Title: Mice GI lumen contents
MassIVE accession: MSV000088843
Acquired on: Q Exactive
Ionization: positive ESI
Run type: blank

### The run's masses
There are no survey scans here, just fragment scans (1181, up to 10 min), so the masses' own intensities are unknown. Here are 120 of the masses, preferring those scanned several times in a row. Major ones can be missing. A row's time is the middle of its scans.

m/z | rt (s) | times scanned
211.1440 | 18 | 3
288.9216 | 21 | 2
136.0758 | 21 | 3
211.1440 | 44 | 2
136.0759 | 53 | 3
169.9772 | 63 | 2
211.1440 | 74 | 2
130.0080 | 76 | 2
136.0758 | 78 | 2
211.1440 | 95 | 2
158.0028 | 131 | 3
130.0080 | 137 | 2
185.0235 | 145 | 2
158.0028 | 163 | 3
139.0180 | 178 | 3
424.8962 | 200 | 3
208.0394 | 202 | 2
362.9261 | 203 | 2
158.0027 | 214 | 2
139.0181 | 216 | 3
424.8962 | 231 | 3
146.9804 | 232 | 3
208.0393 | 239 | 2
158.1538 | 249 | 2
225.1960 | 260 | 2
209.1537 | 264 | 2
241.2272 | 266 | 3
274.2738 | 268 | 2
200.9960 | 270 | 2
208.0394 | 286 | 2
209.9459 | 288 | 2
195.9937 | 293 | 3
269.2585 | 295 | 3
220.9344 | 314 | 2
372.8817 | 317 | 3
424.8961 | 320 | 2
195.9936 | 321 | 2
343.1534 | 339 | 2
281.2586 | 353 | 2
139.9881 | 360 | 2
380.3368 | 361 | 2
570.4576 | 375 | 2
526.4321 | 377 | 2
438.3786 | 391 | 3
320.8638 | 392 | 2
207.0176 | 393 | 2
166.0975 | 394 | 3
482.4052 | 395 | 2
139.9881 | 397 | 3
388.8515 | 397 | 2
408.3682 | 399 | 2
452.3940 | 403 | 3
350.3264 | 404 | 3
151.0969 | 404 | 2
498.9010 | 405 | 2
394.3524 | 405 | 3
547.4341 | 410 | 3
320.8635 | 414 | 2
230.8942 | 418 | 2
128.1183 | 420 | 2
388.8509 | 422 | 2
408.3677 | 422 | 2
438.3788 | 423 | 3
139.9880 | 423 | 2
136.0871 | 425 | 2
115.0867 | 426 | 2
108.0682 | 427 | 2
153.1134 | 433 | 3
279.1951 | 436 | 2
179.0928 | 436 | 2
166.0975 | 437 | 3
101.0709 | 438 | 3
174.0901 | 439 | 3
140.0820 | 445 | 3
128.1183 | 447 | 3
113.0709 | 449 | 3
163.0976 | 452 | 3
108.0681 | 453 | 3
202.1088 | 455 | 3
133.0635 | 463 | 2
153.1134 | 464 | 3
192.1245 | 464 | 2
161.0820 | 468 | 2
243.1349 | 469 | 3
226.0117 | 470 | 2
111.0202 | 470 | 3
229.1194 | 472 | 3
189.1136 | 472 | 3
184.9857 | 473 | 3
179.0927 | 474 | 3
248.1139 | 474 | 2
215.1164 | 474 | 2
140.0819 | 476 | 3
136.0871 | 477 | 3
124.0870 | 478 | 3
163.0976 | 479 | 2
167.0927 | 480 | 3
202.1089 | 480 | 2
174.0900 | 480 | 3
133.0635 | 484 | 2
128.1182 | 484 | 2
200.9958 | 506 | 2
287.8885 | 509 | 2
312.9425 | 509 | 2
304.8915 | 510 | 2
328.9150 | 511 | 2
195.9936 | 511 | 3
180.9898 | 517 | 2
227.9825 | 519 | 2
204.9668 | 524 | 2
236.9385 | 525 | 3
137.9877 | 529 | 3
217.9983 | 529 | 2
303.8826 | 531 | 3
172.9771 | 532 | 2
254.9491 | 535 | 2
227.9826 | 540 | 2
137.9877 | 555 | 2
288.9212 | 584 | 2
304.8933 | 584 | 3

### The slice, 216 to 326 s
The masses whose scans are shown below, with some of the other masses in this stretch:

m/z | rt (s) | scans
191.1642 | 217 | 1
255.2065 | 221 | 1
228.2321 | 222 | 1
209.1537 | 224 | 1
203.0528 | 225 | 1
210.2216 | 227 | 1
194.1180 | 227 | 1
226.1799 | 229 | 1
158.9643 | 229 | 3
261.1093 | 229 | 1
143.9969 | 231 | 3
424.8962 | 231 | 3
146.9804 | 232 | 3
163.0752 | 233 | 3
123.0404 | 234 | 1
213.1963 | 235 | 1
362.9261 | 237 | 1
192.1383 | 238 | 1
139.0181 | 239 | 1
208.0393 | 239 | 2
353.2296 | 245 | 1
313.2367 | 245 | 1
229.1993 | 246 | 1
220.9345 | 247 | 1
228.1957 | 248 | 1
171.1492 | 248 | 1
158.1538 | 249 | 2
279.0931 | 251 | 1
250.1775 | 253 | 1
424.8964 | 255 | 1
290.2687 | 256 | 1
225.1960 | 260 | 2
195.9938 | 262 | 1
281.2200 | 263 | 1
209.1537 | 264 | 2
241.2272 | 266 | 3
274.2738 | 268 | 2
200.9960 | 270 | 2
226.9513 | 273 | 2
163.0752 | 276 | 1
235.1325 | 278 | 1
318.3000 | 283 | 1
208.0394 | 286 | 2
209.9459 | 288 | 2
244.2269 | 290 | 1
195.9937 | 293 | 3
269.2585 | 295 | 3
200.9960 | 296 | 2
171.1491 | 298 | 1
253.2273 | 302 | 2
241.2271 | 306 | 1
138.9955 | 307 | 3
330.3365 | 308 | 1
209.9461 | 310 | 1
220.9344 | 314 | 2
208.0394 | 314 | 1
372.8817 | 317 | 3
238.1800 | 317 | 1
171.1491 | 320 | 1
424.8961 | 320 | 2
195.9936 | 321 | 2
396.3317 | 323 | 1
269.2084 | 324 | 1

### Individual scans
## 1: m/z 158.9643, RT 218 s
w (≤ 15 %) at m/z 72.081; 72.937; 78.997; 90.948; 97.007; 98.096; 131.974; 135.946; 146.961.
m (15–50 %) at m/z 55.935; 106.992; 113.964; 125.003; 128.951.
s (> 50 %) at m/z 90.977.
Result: Likely salt cluster ion. A better scan would help confirm this.

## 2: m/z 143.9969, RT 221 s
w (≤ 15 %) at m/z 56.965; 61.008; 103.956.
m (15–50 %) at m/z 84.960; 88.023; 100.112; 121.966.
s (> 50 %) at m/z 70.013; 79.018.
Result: Likely inorganic or metal-containing ion. A better scan would help confirm this.

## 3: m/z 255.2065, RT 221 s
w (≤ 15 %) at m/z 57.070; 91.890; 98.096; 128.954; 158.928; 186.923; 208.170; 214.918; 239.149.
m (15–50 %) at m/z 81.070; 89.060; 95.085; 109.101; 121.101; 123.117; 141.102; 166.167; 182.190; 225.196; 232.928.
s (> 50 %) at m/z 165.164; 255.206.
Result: Ion formula probably C14H27N2O2+.
Annotated peaks:
- 255.206 C14H27N2O2+ (precursor)
- 225.196 C13H25N2O+ (CH2O lost)
- 208.170 C13H22NO+ (CH5NO lost)
- 182.190 C12H24N+ (C2H3NO2 lost)
- 165.164 C12H21+ (C2H6N2O2 lost)
- 141.102 C7H13N2O+ (C7H14O lost)
- 123.117 C9H15+ (C5H12N2O2 lost)
- 121.101 C9H13+ (C5H14N2O2 lost)
- 109.101 C8H13+ (C6H14N2O2 lost)
- 98.096 C6H12N+ (C8H15NO2 lost)
- 95.085 C7H11+ (C7H16N2O2 lost)
- 81.070 C6H9+ (C8H18N2O2 lost)
- 57.070 C4H9+ (C10H18N2O2 lost)

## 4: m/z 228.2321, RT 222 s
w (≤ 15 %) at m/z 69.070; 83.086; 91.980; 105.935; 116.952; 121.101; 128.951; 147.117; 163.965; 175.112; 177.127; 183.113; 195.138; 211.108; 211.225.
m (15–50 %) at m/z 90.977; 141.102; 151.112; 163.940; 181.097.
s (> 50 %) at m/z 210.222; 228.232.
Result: Likely formula C14H29NO ([M+H]+, ion C14H30NO+).

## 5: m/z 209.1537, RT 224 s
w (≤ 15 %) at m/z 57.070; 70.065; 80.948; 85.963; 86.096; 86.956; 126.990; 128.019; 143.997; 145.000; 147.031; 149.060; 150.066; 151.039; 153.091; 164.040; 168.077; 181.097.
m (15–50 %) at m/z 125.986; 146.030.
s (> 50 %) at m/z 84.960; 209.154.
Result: Ion formula C13H21O2+; adduct and structure open. A better scan would help confirm this. Some main peaks are unassigned, so the spectrum may be mixed.

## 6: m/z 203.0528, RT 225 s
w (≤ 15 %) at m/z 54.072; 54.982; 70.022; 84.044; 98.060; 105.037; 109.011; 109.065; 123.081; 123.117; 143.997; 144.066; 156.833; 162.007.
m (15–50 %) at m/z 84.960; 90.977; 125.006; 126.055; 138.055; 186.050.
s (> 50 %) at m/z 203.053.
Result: Ion formula C12H11OS+; adduct and structure open. A better scan would help confirm this.

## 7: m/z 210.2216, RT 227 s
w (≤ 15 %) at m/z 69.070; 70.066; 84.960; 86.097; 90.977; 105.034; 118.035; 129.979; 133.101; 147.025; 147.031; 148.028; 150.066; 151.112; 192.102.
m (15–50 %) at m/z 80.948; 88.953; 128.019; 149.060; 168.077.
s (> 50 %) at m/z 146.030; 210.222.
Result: Ion formula probably C14H28N+. Some main peaks are unassigned, so the spectrum may be mixed.

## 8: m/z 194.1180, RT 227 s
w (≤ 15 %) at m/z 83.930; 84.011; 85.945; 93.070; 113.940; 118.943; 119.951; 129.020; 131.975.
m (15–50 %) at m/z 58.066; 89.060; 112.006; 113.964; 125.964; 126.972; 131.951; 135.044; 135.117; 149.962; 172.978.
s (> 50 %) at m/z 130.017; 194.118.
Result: Ion formula probably C11H16NO2+. A better scan would help confirm this. Some main peaks are unassigned, so the spectrum may be mixed.

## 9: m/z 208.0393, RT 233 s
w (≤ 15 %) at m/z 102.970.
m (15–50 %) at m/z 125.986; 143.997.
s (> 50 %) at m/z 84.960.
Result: Likely inorganic or metal-containing ion.

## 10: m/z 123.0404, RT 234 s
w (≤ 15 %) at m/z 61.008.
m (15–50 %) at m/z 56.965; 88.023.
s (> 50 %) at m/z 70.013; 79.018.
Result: Reads as magnesium adduct ion (MgC4H7N2O+).

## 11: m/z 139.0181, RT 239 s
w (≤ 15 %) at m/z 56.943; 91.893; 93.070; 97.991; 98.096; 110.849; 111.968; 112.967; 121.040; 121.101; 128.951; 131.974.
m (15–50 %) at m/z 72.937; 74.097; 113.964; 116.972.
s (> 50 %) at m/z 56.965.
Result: Likely inorganic or metal-containing ion.

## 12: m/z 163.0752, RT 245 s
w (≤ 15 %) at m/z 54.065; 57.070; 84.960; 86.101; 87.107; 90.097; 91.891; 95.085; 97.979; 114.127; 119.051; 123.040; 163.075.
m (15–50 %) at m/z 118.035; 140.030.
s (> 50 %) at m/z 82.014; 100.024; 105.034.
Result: Ion formula probably C10H11O2+. Some main peaks are unassigned, so the spectrum may be mixed.

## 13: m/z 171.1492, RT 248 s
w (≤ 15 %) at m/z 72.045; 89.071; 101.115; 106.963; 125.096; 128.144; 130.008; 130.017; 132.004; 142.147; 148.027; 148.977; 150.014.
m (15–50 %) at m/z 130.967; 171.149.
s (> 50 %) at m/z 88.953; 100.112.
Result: Likely formula C9H18N2O ([M+H]+, ion C9H19N2O+).
Annotated peaks:
- 171.149 C9H19N2O+ (precursor)
- 128.144 C8H18N+ (HNCO lost)
- 125.096 C8H13O+ (CH6N2 lost)
- 100.112 C6H14N+ (C3H5NO lost)
- 89.071 C3H9N2O+ (C6H10 lost)
- 72.045 C3H6NO+ (C6H13N lost)

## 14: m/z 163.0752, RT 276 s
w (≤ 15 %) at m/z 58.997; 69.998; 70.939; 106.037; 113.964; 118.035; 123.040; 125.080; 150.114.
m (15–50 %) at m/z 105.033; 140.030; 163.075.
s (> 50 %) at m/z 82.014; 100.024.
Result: Ion formula probably C10H11O2+. Some main peaks are unassigned, so the spectrum may be mixed.

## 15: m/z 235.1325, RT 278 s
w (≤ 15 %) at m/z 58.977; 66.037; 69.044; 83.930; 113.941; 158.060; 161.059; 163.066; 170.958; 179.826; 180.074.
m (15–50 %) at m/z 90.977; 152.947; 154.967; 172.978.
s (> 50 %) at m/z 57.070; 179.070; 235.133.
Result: Ion formula C14H19O3+; adduct and structure open. A better scan would help confirm this.
Annotated peaks:
- 235.133 C14H19O3+ (precursor)
- 179.070 C10H11O3+ (C4H8 lost)
- 161.059 C10H9O2+ (C4H10O lost)
- 57.070 C4H9+ (C10H10O3 lost)

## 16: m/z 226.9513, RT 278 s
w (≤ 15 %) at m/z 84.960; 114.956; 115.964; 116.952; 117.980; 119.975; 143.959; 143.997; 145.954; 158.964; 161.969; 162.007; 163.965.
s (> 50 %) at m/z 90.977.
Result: Likely salt cluster ion.

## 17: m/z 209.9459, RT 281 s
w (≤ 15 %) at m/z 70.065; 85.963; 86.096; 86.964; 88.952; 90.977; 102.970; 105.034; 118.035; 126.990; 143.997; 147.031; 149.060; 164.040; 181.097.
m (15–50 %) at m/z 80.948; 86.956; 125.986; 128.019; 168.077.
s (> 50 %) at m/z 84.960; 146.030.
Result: No formula scored well. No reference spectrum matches.

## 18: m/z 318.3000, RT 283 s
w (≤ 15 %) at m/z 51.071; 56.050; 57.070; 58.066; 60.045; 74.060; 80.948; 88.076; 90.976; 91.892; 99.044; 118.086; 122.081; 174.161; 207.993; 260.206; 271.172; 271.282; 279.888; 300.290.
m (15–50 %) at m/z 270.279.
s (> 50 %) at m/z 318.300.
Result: [M+H]+ of C18H39NO3; a weak lead is N,N-bis(2-hydroxyethyl)tetradecan-1-amine oxide, CCCCCCCCCCCCCC[N+]([O-])(CCO)CCO or something close to it. Likely class: Organonitrogen compounds.
Annotated peaks:
- 318.300 C18H40NO3+ (precursor)
- 300.290 C18H38NO2+ (H2O lost)
- 270.279 C17H36NO+ (CH4O2 lost)
- 122.081 C4H12NO3+ (C14H28 lost)
- 118.086 C5H12NO2+
- 99.044 C5H7O2+
- 88.076 C4H10NO+
- 74.060 C3H8NO+
- 60.045 C2H6NO+
- 58.066 C3H8N+
- 57.070 C4H9+
- 56.050 C3H6N+

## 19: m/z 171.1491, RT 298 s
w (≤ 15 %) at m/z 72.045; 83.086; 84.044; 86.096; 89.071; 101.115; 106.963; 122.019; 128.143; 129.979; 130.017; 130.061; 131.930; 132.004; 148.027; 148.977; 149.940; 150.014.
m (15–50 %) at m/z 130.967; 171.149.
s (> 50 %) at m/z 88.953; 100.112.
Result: Likely formula C9H18N2O ([M+H]+, ion C9H19N2O+).
Structure candidates for C9H18N2O [M+H]+, most likely first:
- 2-amino-N-cyclohexylpropanamide, CC(N)C(=O)NC1CCCCC1 20%
- something else 80%
Annotated peaks:
- 171.149 C9H19N2O+ (precursor)
- 128.143 C8H18N+ (HNCO lost)
- 100.112 C6H14N+ (C3H5NO lost)
- 89.071 C3H9N2O+ (C6H10 lost)
- 86.096 C5H12N+ (C4H7NO lost)
- 84.044 C4H6NO+ (C5H13N lost)
- 83.086 C6H11+ (C3H8N2O lost)
- 72.045 C3H6NO+ (C6H13N lost)

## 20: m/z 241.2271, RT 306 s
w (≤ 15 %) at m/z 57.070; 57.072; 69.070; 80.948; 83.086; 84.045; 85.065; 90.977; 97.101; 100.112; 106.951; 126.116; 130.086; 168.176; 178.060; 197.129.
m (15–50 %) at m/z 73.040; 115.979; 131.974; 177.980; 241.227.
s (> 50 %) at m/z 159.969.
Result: Ion formula C14H29N2O+; adduct and structure open. A better scan would help confirm this. Some main peaks are unassigned, so the spectrum may be mixed.

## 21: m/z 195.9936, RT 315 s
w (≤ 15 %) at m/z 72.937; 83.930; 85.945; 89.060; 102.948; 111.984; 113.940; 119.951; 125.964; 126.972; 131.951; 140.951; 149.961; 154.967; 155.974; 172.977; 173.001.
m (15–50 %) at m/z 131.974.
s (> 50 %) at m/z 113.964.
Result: Likely inorganic or metal-containing ion.

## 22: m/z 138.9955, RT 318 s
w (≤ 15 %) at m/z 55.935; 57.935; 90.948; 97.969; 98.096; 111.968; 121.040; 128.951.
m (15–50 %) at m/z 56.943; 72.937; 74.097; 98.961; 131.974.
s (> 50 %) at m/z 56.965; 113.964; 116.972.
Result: Likely inorganic or metal-containing ion.

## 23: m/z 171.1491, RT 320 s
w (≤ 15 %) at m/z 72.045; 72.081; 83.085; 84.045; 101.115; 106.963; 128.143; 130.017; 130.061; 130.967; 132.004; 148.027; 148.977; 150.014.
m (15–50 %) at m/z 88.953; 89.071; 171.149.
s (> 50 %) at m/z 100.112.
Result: Likely formula C9H18N2O ([M+H]+, ion C9H19N2O+).
Structure candidates for C9H18N2O [M+H]+, most likely first:
- 2-amino-N-cyclohexylpropanamide, CC(N)C(=O)NC1CCCCC1 20%
- something else 80%
Annotated peaks:
- 171.149 C9H19N2O+ (precursor)
- 128.143 C8H18N+ (HNCO lost)
- 100.112 C6H14N+ (C3H5NO lost)
- 89.071 C3H9N2O+ (C6H10 lost)
- 84.045 C4H6NO+ (C5H13N lost)
- 83.085 C6H11+ (C3H8N2O lost)
- 72.081 C4H10N+ (C5H9NO lost)
- 72.045 C3H6NO+ (C6H13N lost)

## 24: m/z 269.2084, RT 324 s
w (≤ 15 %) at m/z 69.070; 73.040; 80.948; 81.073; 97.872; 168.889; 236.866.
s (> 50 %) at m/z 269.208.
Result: Ion formula C14H30NaO3+; adduct and structure open. Another ion of the same compound would help confirm this.

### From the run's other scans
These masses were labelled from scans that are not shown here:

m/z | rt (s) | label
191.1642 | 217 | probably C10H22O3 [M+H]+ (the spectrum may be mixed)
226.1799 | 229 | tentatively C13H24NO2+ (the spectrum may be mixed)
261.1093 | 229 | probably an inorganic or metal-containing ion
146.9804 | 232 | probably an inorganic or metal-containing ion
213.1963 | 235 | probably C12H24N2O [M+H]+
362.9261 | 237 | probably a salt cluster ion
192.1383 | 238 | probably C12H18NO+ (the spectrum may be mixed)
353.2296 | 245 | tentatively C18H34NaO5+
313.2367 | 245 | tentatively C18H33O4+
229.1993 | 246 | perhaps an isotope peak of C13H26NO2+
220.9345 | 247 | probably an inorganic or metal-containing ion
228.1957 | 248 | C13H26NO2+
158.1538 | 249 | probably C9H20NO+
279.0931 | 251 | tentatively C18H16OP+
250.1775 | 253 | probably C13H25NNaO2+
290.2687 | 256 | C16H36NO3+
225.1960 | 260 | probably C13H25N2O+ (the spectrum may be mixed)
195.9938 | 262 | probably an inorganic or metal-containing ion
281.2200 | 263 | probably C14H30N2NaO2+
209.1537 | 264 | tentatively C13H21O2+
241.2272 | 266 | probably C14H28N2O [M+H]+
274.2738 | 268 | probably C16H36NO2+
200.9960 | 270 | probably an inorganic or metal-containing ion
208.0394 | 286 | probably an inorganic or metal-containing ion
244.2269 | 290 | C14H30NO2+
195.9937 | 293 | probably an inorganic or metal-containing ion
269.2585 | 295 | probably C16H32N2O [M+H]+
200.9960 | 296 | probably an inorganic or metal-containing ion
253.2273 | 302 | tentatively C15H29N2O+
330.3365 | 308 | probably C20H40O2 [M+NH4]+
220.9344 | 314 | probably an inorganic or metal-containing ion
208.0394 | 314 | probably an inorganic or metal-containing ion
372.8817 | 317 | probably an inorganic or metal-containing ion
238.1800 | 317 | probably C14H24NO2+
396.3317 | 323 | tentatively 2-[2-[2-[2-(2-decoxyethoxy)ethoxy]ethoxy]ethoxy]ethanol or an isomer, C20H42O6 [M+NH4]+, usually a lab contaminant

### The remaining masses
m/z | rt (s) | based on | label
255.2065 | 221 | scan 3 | tentatively C14H27N2O2+
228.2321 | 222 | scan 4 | probably C14H29NO [M+H]+
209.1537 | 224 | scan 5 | probably C13H21O2+ (the spectrum may be mixed)
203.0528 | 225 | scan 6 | probably C12H11OS+
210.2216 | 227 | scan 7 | tentatively C14H28N+ (the spectrum may be mixed)
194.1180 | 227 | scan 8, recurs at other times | tentatively C11H16NO2+ (the spectrum may be mixed) (perhaps background, or a peak's tail)
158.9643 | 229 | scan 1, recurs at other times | probably a salt cluster ion (perhaps background, or a peak's tail)
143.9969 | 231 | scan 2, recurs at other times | probably an inorganic or metal-containing ion (perhaps background, or a peak's tail)
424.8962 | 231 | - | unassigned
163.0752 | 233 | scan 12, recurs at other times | tentatively C10H11O2+ (the spectrum may be mixed) (perhaps background, or a peak's tail)
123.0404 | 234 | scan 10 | probably a magnesium adduct ion
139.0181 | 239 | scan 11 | probably an inorganic or metal-containing ion
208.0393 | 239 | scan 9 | probably an inorganic or metal-containing ion
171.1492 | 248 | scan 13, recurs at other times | probably C9H18N2O [M+H]+ (perhaps background, or a peak's tail)
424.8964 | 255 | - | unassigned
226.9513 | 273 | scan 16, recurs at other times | probably a salt cluster ion (perhaps background, or a peak's tail)
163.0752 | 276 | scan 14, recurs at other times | tentatively C10H11O2+ (the spectrum may be mixed) (perhaps background, or a peak's tail)
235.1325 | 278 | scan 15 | probably C14H19O3+
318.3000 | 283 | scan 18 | tentatively N,N-bis(2-hydroxyethyl)tetradecan-1-amine oxide or an isomer, C18H39NO3 [M+H]+, usually a lab contaminant
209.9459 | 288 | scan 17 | unassigned
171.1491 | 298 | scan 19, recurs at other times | probably C9H18N2O [M+H]+ (perhaps background, or a peak's tail)
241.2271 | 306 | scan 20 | probably C14H29N2O+ (the spectrum may be mixed)
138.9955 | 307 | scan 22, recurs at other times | probably an inorganic or metal-containing ion (perhaps background, or a peak's tail)
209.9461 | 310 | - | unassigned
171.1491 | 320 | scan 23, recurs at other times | probably C9H18N2O [M+H]+ (perhaps background, or a peak's tail)
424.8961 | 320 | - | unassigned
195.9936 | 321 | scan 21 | probably an inorganic or metal-containing ion
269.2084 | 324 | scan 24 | probably C14H30NaO3+